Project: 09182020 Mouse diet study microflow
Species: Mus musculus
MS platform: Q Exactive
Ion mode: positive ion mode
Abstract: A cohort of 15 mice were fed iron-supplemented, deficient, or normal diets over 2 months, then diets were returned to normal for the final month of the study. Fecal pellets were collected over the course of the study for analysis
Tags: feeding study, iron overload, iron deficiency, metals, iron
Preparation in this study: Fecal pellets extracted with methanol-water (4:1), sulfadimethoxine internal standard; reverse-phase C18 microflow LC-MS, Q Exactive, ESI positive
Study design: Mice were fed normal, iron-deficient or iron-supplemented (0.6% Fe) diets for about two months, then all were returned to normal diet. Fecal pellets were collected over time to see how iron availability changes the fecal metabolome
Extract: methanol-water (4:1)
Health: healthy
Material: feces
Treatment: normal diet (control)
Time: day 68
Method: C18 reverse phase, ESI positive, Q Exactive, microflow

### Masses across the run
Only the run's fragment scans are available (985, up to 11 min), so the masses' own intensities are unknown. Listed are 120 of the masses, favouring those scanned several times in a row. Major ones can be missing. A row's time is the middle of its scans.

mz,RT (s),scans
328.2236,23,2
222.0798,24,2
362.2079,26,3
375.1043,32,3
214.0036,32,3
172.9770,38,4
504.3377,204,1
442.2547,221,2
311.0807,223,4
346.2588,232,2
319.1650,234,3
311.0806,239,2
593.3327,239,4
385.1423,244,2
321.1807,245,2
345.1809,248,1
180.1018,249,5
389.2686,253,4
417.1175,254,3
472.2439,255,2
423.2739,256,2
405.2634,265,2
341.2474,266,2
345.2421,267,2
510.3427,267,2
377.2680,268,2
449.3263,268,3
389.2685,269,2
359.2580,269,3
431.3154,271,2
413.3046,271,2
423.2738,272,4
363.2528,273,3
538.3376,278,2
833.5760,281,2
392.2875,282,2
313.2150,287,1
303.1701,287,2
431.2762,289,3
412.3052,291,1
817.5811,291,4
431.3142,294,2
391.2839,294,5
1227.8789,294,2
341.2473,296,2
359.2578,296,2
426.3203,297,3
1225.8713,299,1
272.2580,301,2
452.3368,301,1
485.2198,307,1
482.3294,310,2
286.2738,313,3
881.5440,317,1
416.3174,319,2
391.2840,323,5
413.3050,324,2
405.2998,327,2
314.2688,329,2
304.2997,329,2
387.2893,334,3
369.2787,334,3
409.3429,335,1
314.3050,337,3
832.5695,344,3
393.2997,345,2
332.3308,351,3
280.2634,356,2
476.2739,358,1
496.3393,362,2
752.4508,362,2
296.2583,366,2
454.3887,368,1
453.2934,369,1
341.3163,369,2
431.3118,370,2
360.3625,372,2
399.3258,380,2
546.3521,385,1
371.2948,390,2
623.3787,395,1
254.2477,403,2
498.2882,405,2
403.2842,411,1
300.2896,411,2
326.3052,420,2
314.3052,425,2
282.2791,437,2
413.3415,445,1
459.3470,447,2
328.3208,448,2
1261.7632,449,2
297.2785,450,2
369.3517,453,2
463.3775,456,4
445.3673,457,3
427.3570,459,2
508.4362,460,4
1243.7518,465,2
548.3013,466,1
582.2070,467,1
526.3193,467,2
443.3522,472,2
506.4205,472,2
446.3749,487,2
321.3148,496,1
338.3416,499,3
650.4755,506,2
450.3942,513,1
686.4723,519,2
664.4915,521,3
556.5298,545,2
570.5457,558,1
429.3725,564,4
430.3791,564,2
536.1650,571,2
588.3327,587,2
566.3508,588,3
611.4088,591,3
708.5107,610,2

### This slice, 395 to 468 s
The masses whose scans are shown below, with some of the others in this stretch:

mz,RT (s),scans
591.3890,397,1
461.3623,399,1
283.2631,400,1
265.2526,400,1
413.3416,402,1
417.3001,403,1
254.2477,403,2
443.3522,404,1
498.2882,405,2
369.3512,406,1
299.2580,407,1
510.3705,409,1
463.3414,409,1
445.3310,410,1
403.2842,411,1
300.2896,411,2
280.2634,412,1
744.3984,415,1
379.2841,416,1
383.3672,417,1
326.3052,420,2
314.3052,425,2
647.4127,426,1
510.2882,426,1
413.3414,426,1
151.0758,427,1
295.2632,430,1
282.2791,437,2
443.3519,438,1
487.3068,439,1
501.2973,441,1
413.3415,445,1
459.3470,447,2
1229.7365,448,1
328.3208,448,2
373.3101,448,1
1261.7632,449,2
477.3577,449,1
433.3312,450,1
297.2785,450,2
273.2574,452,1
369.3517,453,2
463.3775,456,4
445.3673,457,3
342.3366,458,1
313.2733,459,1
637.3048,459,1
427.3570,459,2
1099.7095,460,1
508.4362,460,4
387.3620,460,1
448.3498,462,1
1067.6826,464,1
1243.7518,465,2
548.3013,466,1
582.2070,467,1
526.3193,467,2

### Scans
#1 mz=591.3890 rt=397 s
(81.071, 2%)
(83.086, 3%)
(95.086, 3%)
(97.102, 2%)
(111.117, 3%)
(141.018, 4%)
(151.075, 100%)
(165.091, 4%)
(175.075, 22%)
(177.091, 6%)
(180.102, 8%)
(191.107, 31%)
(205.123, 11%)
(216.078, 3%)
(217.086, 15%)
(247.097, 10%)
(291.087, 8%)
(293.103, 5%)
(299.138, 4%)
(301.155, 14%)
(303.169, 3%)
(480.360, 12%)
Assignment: Composition C34H55O8+; not identified further. Class: Prenol lipids.
Assigned peaks:
  480.360 C32H48O3+•
  293.103 C15H17O6+
  291.087 C15H15O6+
  247.097 C14H15O4+
  217.086 C13H13O3+
  205.123 C13H17O2+
  191.107 C12H15O2+
  177.091 C11H13O2+
  175.075 C11H11O2+
  151.075 C9H11O2+

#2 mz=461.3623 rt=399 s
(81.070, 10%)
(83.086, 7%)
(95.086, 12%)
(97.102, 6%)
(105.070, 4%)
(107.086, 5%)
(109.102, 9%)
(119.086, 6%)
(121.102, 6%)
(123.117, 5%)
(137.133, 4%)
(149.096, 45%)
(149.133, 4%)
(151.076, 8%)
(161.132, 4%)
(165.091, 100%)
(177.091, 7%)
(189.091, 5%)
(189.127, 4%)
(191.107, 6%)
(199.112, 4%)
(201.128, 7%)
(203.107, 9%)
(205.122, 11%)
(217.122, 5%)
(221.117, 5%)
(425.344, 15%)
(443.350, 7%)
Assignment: Composition C29H49O4+; not identified further.
Assigned peaks:
  425.344 C29H45O2+ (2 H2O lost)
  221.117 C13H17O3+
  217.122 C14H17O2+
  205.122 C13H17O2+
  203.107 C13H15O2+
  201.128 C14H17O+
  191.107 C12H15O2+
  189.127 C13H17O+
  189.091 C12H13O2+
  177.091 C11H13O2+
  165.091 C10H13O2+
  161.132 C12H17+
  151.076 C9H11O2+
  149.133 C11H17+
  149.096 C10H13O+
  137.133 C10H17+
  123.117 C9H15+
  119.086 C9H11+
  109.102 C8H13+
  107.086 C8H11+
  105.070 C8H9+
  97.102 C7H13+
  95.086 C7H11+
  83.086 C6H11+
  81.070 C6H9+

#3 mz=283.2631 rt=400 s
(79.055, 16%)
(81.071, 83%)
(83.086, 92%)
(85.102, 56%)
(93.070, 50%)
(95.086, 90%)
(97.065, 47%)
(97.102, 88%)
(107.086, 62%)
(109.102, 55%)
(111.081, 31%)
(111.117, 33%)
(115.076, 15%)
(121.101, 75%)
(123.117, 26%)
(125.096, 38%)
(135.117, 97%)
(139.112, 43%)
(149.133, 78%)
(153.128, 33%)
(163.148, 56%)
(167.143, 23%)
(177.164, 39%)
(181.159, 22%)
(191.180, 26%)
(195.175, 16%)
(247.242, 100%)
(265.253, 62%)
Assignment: Composition C18H35O2+; not identified further.
Assigned peaks:
  265.253 C18H33O+ (H2O lost)
  247.242 C18H31+ (2 H2O lost)
  195.175 C13H23O+ (C5H12O lost)
  181.159 C12H21O+
  167.143 C11H19O+
  153.128 C10H17O+
  149.133 C11H17+
  139.112 C9H15O+
  135.117 C10H15+
  125.096 C8H13O+
  123.117 C9H15+
  115.076 C6H11O2+
  111.117 C8H15+
  111.081 C7H11O+
  109.102 C8H13+
  107.086 C8H11+
  97.102 C7H13+
  97.065 C6H9O+
  95.086 C7H11+
  93.070 C7H9+
  85.102 C6H13+
  83.086 C6H11+
  81.071 C6H9+
  79.055 C6H7+

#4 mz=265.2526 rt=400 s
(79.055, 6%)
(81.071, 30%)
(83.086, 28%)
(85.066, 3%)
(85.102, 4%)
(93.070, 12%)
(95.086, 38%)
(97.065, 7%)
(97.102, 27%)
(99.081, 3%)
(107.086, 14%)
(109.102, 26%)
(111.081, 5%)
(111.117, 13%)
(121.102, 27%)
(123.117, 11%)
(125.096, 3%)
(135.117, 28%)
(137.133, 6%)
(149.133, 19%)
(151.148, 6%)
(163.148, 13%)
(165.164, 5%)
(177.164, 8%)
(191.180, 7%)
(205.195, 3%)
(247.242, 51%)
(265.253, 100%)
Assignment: Composition C18H33O+; not identified further. Class: Fatty Acyls.
Assigned peaks:
  265.253 C18H33O+ precursor
  247.242 C18H31+ (H2O lost)
  205.195 C15H25+ (C3H8O lost)
  191.180 C14H23+ (C4H10O lost)
  177.164 C13H21+ (C5H12O lost)
  165.164 C12H21+
  163.148 C12H19+
  151.148 C11H19+
  149.133 C11H17+
  137.133 C10H17+
  135.117 C10H15+
  125.096 C8H13O+
  123.117 C9H15+
  111.117 C8H15+
  111.081 C7H11O+
  109.102 C8H13+
  107.086 C8H11+
  99.081 C6H11O+
  97.102 C7H13+
  97.065 C6H9O+
  95.086 C7H11+
  93.070 C7H9+
  85.102 C6H13+
  85.066 C5H9O+
  83.086 C6H11+
  81.071 C6H9+
  79.055 C6H7+

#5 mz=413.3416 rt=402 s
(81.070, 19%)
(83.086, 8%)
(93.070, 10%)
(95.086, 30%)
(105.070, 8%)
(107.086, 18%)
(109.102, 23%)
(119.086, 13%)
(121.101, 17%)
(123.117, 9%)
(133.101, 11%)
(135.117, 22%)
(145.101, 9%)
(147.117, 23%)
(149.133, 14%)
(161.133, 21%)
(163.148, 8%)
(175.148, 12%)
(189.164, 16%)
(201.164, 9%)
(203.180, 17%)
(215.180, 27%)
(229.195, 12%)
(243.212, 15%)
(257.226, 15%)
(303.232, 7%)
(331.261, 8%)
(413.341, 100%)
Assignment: Composition C28H45O2+; not identified further. Class: Steroids and steroid derivatives.
Assigned peaks:
  413.341 C28H45O2+ precursor
  303.232 C20H31O2+
  257.226 C19H29+
  243.212 C18H27+
  229.195 C17H25+
  215.180 C16H23+
  203.180 C15H23+
  201.164 C15H21+
  189.164 C14H21+
  175.148 C13H19+
  163.148 C12H19+
  161.133 C12H17+
  149.133 C11H17+
  147.117 C11H15+
  145.101 C11H13+
  135.117 C10H15+
  133.101 C10H13+
  123.117 C9H15+
  119.086 C9H11+
  109.102 C8H13+
  107.086 C8H11+
  105.070 C8H9+
  95.086 C7H11+
  93.070 C7H9+
  83.086 C6H11+
  81.070 C6H9+

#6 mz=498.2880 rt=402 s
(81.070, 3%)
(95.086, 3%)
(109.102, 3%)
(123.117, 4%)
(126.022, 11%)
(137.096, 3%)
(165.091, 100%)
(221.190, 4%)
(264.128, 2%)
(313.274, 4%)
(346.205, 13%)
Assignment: Composition C26H44NO6S+; not identified further. Class: Prenol lipids.
Assigned peaks:
  346.205 C17H32NO4S+
  313.274 C19H37O3+
  221.190 C15H25O+
  165.091 C10H13O2+
  126.022 C2H8NO3S+
  123.117 C9H15+

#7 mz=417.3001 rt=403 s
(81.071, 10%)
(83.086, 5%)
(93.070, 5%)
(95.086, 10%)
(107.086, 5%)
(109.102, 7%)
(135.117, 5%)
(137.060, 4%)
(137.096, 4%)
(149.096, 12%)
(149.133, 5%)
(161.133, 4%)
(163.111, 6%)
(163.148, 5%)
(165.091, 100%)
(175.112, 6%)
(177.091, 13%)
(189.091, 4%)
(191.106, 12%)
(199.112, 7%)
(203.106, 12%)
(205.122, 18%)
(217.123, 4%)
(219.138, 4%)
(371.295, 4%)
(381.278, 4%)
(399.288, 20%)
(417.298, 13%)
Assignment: Composition C26H41O4+; not identified further. Class: Prenol lipids.
Assigned peaks:
  417.298 C26H41O4+ precursor
  371.295 C25H39O2+ (CH2O2 lost)
  217.123 C14H17O2+
  205.122 C13H17O2+
  203.106 C13H15O2+
  199.112 C14H15O+
  191.106 C12H15O2+
  177.091 C11H13O2+
  175.112 C12H15O+
  165.091 C10H13O2+
  163.148 C12H19+
  163.111 C11H15O+
  149.133 C11H17+
  149.096 C10H13O+
  137.096 C9H13O+
  135.117 C10H15+
  109.102 C8H13+
  107.086 C8H11+
  95.086 C7H11+
  93.070 C7H9+
  83.086 C6H11+
  81.071 C6H9+

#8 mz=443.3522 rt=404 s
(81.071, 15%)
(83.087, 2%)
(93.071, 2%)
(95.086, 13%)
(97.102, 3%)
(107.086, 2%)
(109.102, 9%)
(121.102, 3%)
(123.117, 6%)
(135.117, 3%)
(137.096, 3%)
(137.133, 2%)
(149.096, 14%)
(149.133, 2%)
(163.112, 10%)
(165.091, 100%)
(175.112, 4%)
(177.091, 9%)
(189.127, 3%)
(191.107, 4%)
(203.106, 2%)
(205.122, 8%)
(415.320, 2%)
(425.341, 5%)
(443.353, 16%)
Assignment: Composition C29H47O3+; not identified further.
Assigned peaks:
  443.353 C29H47O3+ precursor
  205.122 C13H17O2+
  191.107 C12H15O2+
  177.091 C11H13O2+
  165.091 C10H13O2+
  163.112 C11H15O+
  149.096 C10H13O+
  123.117 C9H15+
  109.102 C8H13+
  95.086 C7H11+
  81.071 C6H9+

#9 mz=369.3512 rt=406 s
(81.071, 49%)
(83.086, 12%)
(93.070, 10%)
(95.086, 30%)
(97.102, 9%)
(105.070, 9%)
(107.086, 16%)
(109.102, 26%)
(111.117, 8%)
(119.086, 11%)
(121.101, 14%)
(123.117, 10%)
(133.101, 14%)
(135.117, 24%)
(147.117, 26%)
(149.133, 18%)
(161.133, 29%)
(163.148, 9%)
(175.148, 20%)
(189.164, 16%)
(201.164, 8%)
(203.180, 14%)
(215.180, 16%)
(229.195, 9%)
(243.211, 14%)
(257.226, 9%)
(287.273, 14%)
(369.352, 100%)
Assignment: Composition C27H45+; not identified further.
Assigned peaks:
  369.352 C27H45+ precursor
  287.273 C21H35+ (C6H10 lost)
  257.226 C19H29+
  243.211 C18H27+
  229.195 C17H25+
  215.180 C16H23+
  203.180 C15H23+
  201.164 C15H21+
  189.164 C14H21+
  175.148 C13H19+
  163.148 C12H19+
  161.133 C12H17+
  149.133 C11H17+
  147.117 C11H15+
  135.117 C10H15+
  133.101 C10H13+
  123.117 C9H15+
  119.086 C9H11+
  111.117 C8H15+
  109.102 C8H13+
  107.086 C8H11+
  105.070 C8H9+
  97.102 C7H13+
  95.086 C7H11+
  93.070 C7H9+
  83.086 C6H11+
  81.071 C6H9+

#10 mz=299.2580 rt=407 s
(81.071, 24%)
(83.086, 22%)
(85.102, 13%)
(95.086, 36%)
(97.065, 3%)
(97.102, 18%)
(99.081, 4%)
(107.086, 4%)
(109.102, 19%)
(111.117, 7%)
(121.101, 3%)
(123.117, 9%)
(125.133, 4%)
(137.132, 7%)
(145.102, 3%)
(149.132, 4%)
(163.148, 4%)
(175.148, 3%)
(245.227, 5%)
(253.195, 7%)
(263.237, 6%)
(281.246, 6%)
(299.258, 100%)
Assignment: Ion C18H35O3+, likely [M+H]+ of C18H34O3; structure open.
Ranked candidates for C18H34O3 [M+H]+:
  FA 18:1+1O, CCCCCCCCC1OC1CCCCCCCC(=O)O: 24%
  10-Oxooctadecanoic acid, CCCCCCCCC(=O)CCCCCCCCC(=O)O: 5%
  12-Oxooctadecanoic acid, CCCCCCC(=O)CCCCCCCCCCC(=O)O: 4%
  something else: 67%
Assigned peaks:
  299.258 C18H35O3+ precursor
  263.237 C18H31O+ (2 H2O lost)
  245.227 C18H29+ (3 H2O lost)
  163.148 C12H19+
  149.132 C11H17+
  145.102 C11H13+
  137.132 C10H17+
  125.133 C9H17+
  123.117 C9H15+
  111.117 C8H15+
  109.102 C8H13+
  107.086 C8H11+
  99.081 C6H11O+
  97.102 C7H13+
  97.065 C6H9O+
  95.086 C7H11+
  85.102 C6H13+
  83.086 C6H11+
  81.071 C6H9+

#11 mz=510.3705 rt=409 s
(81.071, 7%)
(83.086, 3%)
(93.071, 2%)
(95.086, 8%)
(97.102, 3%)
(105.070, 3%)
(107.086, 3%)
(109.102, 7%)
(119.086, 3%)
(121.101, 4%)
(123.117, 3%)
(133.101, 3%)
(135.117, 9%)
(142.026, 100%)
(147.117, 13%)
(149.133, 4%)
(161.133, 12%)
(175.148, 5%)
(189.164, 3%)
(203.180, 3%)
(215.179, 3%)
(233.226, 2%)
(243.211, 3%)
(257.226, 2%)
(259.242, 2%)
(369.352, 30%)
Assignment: C29H52NO4P, [M+H]+, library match (level 2). SMILES CC(C)CCCC(C)C1CCC2C3CC=C4CC(OP(=O)(O)OCCN)CCC4(C)C3CCC12C.
Assigned peaks:
  369.352 C27H45+ (piece *C1CCC2(C)C(=CCC3C2CCC2(C)C(C(C)CCCC(C)C)CCC32)C1)
  259.242 C19H31+
  257.226 C19H29+
  243.211 C18H27+
  233.226 C17H29+
  215.179 C16H23+
  203.180 C15H23+
  189.164 C14H21+
  175.148 C13H19+
  161.133 C12H17+
  149.133 C11H17+
  147.117 C11H15+
  142.026 C2H9NO4P+
  135.117 C10H15+
  133.101 C10H13+
  123.117 C9H15+
  119.086 C9H11+
  109.102 C8H13+
  107.086 C8H11+
  105.070 C8H9+
  97.102 C7H13+
  95.086 C7H11+
  93.071 C7H9+
  83.086 C6H11+
  81.071 C6H9+

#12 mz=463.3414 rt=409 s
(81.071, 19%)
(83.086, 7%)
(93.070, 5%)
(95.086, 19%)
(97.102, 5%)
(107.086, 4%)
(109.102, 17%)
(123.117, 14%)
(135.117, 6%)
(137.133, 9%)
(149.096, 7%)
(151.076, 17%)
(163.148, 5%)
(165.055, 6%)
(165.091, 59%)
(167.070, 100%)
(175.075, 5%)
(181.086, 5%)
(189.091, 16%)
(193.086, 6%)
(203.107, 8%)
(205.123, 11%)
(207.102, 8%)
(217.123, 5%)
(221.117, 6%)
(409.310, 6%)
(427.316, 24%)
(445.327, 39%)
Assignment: Composition C28H47O5+; not identified further.
Assigned peaks:
  409.310 C28H41O2+ (3 H2O lost)
  221.117 C13H17O3+
  217.123 C14H17O2+
  207.102 C12H15O3+
  205.123 C13H17O2+
  203.107 C13H15O2+
  193.086 C11H13O3+
  189.091 C12H13O2+
  181.086 C10H13O3+
  175.075 C11H11O2+
  167.070 C9H11O3+
  165.091 C10H13O2+
  165.055 C9H9O3+
  163.148 C12H19+
  151.076 C9H11O2+
  149.096 C10H13O+
  137.133 C10H17+
  135.117 C10H15+
  123.117 C9H15+
  109.102 C8H13+
  107.086 C8H11+
  97.102 C7H13+
  95.086 C7H11+
  93.070 C7H9+
  83.086 C6H11+
  81.071 C6H9+

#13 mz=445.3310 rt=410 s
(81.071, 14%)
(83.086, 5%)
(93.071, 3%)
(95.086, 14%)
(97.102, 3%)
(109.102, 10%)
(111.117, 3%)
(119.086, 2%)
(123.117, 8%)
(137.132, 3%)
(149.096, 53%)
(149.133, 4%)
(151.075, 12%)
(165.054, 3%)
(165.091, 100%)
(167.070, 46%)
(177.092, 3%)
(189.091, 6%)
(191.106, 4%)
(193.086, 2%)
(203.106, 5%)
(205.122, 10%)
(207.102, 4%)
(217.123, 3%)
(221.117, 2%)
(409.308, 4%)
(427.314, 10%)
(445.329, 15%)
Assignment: Best ion formula, uncertain: C28H45O4+.
Assigned peaks:
  445.329 C28H45O4+ precursor
  207.102 C12H15O3+
  205.122 C13H17O2+
  203.106 C13H15O2+
  189.091 C12H13O2+
  167.070 C9H11O3+
  165.091 C10H13O2+
  151.075 C9H11O2+
  149.096 C10H13O+
  123.117 C9H15+
  109.102 C8H13+
  95.086 C7H11+
  83.086 C6H11+
  81.071 C6H9+

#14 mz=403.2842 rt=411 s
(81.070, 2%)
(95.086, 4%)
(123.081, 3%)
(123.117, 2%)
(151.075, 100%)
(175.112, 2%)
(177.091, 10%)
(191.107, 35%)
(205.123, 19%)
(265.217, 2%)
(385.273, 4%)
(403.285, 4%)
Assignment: Composition C25H39O4+; not identified further.
Assigned peaks:
  403.285 C25H39O4+ precursor
  385.273 C25H37O3+ (H2O lost)
  205.123 C13H17O2+
  191.107 C12H15O2+
  177.091 C11H13O2+
  151.075 C9H11O2+

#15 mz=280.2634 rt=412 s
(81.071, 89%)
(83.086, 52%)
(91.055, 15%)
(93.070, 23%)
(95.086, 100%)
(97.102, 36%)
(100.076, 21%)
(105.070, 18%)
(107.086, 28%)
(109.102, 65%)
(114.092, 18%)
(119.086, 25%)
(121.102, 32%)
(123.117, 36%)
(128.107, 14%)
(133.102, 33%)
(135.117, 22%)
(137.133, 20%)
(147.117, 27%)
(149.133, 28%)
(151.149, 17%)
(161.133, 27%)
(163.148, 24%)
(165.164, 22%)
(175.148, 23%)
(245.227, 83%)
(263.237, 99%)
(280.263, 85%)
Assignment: Composition C18H34NO+; not identified further. Class: Fatty Acyls.
Assigned peaks:
  280.263 C18H34NO+ precursor
  263.237 C18H31O+ (NH3 lost)
  245.227 C18H29+ (H2O + NH3 lost)
  165.164 C12H21+
  163.148 C12H19+
  151.149 C11H19+
  149.133 C11H17+
  147.117 C11H15+
  137.133 C10H17+
  135.117 C10H15+
  133.102 C10H13+
  128.107 C7H14NO+
  123.117 C9H15+
  119.086 C9H11+
  114.092 C6H12NO+
  109.102 C8H13+
  107.086 C8H11+
  105.070 C8H9+
  100.076 C5H10NO+
  97.102 C7H13+
  95.086 C7H11+
  93.070 C7H9+
  91.055 C7H7+
  83.086 C6H11+
  81.071 C6H9+

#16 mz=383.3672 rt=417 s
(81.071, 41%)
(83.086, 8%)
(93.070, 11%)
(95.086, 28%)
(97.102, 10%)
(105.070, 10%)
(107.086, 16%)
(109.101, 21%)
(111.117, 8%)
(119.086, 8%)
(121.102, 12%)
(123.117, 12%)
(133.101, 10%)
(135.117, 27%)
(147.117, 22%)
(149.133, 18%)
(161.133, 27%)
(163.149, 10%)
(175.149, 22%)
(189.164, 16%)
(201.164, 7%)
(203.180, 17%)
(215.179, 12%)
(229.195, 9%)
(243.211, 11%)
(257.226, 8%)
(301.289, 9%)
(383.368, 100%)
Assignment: Composition C28H47+; not identified further. Class: Steroids and steroid derivatives.
Assigned peaks:
  383.368 C28H47+ precursor
  301.289 C22H37+ (C6H10 lost)
  257.226 C19H29+
  243.211 C18H27+
  229.195 C17H25+
  215.179 C16H23+
  203.180 C15H23+
  201.164 C15H21+
  189.164 C14H21+
  175.149 C13H19+
  163.149 C12H19+
  161.133 C12H17+
  149.133 C11H17+
  147.117 C11H15+
  135.117 C10H15+
  133.101 C10H13+
  123.117 C9H15+
  119.086 C9H11+
  111.117 C8H15+
  109.101 C8H13+
  107.086 C8H11+
  105.070 C8H9+
  97.102 C7H13+
  95.086 C7H11+
  93.070 C7H9+
  83.086 C6H11+
  81.071 C6H9+

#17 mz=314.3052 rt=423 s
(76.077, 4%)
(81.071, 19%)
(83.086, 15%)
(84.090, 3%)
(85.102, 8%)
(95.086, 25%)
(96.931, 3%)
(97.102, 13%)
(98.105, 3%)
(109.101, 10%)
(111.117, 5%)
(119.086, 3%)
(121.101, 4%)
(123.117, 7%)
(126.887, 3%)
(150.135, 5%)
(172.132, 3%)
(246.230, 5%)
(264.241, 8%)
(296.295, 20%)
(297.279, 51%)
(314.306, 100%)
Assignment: [M+H]+ of C19H39NO2. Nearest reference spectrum Heptadecanoyl Ethanolamide, CCCCCCCCCCCCCCCCC(=O)NCCO; the fit is partial, so an isomer is as likely. Shorthand NAE 17:0. Chain isomers are possible. (Organic nitrogen compounds / Organonitrogen compounds).
Assigned peaks:
  314.306 C19H40NO2+ precursor
  297.279 C19H37O2+ (NH3 lost)
  296.295 C19H38NO+ (H2O lost)
  123.117 C9H15+
  111.117 C8H15+
  109.101 C8H13+
  97.102 C7H13+
  95.086 C7H11+
  85.102 C6H13+
  83.086 C6H11+
  81.071 C6H9+

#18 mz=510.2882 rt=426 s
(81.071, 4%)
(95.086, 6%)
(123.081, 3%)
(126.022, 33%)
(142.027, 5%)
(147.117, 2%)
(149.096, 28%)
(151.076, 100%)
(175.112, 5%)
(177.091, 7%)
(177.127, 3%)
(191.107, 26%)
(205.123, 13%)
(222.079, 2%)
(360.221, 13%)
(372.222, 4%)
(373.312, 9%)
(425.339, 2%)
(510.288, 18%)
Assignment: Best ion formula, uncertain: C27H44NO6S+.
Assigned peaks:
  510.288 C27H44NO6S+ precursor
  373.312 C25H41O2+
  360.221 C18H34NO4S+
  205.123 C13H17O2+
  191.107 C12H15O2+
  177.091 C11H13O2+
  175.112 C12H15O+
  151.076 C9H11O2+
  149.096 C10H13O+
  126.022 C2H8NO3S+
  95.086 C7H11+

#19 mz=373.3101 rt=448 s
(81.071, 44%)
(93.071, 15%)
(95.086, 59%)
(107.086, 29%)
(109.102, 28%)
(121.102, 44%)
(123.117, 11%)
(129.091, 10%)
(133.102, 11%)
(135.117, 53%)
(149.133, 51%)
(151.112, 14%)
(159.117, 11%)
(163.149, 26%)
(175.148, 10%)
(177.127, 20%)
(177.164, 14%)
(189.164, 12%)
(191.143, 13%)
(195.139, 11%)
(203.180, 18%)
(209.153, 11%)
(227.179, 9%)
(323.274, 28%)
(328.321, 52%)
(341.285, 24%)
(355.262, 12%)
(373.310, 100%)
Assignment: Composition C25H41O2+; not identified further. Class: Steroids and steroid derivatives.
Ranked candidates:
  COC(=O)CCC(C)C1CCC2C3CCC4CC(O)CCC4(C)C3CCC12C as [M+H-H2O]+: 38%
  COC(=O)CCC(C)C1CCC2C3CCC4CCCCC4(C)C3=CCC12C as [M+H]+: 7%
  COC(=O)CCC(C)C1CCC2C3CCC4CCC(O)CC4(C)C3CCC12C as [M+H-H2O]+: 3%
  CC(CCC(=O)OCO)C1CCC2C3CCC4CCCCC4(C)C3CCC12C as [M+H-H2O]+: 3%
  COC(=O)CCC(C)C1CCC2C3CCC4(O)CCCCC4(C)C3CCC12C as [M+H-H2O]+: 3%
  something else: 46%
Assigned peaks:
  373.310 C25H41O2+ precursor
  341.285 C24H37O+ (CH4O lost)
  323.274 C24H35+
  227.179 C17H23+
  209.153 C13H21O2+
  203.180 C15H23+
  195.139 C12H19O2+
  191.143 C13H19O+
  189.164 C14H21+
  177.164 C13H21+
  177.127 C12H17O+
  175.148 C13H19+
  163.149 C12H19+
  159.117 C12H15+
  151.112 C10H15O+
  149.133 C11H17+
  135.117 C10H15+
  133.102 C10H13+
  129.091 C7H13O2+
  123.117 C9H15+
  109.102 C8H13+
  107.086 C8H11+
  95.086 C7H11+
  93.071 C7H9+
  81.071 C6H9+

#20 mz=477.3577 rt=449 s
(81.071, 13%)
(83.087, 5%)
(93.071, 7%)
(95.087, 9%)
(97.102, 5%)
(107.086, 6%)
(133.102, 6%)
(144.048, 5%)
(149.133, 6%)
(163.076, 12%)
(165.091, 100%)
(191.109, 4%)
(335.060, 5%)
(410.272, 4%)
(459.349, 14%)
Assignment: Ion C29H49O5+, likely [M+H]+ of C29H48O5; structure open. Class: Prenol lipids.
Assigned peaks:
  459.349 C29H47O4+ (H2O lost)
  165.091 C10H13O2+
  163.076 C10H11O2+
  149.133 C11H17+
  133.102 C10H13+
  107.086 C8H11+
  97.102 C7H13+
  95.087 C7H11+
  93.071 C7H9+
  81.071 C6H9+

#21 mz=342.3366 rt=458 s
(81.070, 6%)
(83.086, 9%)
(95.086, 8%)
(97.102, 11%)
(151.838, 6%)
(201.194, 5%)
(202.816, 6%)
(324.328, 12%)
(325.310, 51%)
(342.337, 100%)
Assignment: Tentatively NAE 19:0, CCCCCCCCCCCCCCCCCCC(=O)NCCO or a related isomer (C21H43NO2, [M+H]+). Class: Organonitrogen compounds.
Assigned peaks:
  342.337 C21H44NO2+ precursor
  325.310 C21H41O2+ (NH3 lost)
  324.328 C21H42NO+ (H2O lost)
  97.102 C7H13+
  95.086 C7H11+
  83.086 C6H11+
  81.070 C6H9+

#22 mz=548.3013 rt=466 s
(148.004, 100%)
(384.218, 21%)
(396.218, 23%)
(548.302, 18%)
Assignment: Ion C28H47NNaO6S+, likely [M+Na]+ of C28H47NO6S; structure open. Class: Prenol lipids. Another ion of the same compound would help confirm this.
Assigned peaks:
  548.302 C28H47NNaO6S+ precursor
  396.218 C19H35NNaO4S+
  384.218 C18H35NNaO4S+

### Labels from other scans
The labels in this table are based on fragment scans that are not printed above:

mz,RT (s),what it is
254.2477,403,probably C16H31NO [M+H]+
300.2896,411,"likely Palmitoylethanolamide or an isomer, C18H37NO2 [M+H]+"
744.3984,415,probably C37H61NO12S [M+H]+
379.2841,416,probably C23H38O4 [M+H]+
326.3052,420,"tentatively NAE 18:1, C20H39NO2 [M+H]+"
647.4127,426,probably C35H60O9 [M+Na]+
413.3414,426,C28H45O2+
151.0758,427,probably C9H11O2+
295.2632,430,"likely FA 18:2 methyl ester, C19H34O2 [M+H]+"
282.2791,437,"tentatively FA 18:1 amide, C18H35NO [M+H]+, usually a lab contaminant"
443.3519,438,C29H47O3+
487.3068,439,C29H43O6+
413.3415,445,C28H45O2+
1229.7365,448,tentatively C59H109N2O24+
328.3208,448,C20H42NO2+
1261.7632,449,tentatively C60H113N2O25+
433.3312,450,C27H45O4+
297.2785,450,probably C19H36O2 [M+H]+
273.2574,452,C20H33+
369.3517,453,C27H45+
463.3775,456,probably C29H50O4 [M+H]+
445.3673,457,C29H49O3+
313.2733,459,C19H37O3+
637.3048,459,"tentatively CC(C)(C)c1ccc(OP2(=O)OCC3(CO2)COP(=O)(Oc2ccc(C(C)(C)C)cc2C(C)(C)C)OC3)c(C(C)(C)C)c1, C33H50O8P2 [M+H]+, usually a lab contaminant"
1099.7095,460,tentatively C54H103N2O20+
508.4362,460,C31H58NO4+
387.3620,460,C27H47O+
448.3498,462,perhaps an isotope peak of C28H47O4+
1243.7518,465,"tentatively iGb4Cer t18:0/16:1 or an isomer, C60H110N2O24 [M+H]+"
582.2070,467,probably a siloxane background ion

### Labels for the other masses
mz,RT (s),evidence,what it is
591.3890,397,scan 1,C34H55O8+
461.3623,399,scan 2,C29H49O4+
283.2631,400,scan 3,C18H35O2+
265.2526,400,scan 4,C18H33O+
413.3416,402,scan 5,C28H45O2+
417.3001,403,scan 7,C26H41O4+
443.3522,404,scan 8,C29H47O3+
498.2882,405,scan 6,C26H44NO6S+
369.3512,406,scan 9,C27H45+
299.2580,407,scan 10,probably C18H34O3 [M+H]+
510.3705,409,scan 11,"putatively CC(C)CCCC(C)C1CCC2C3CC=C4CC(OP(=O)(O)OCCN)CCC4(C)C3CCC12C, C29H52NO4P [M+H]+"
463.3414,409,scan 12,C28H47O5+
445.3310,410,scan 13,tentatively C28H45O4+
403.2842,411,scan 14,C25H39O4+
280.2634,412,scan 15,C18H34NO+
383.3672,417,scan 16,C28H47+
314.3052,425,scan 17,"tentatively Heptadecanoyl Ethanolamide or an isomer, C19H39NO2 [M+H]+"
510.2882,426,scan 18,tentatively C27H44NO6S+
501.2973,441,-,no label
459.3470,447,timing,probably [M+H-H2O]+ of the molecule that gives 477.3577 (C29H48O5)
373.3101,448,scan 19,C25H41O2+
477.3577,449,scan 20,probably C29H48O5 [M+H]+
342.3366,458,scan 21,"tentatively NAE 19:0 or an isomer, C21H43NO2 [M+H]+"
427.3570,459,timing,probably [M+H-2H2O]+ of the molecule that gives 463.3775 (C29H50O4)
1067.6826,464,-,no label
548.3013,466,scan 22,probably C28H47NO6S [M+Na]+
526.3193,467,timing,probably [M+H]+ of the molecule that gives 548.3013 (C28H47NO6S)

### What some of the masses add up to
- At 449 s, 2 masses probably come from one molecule, C29H48O5: 477.3577 [M+H]+ and 459.3470 [M+H-H2O]+.
- At 456 s, 2 masses probably come from one molecule, C29H50O4: 463.3775 [M+H]+ and 427.3570 [M+H-2H2O]+.
- At 466 s, 2 masses probably come from one molecule, C28H47NO6S: 548.3013 [M+Na]+ and 526.3193 [M+H]+.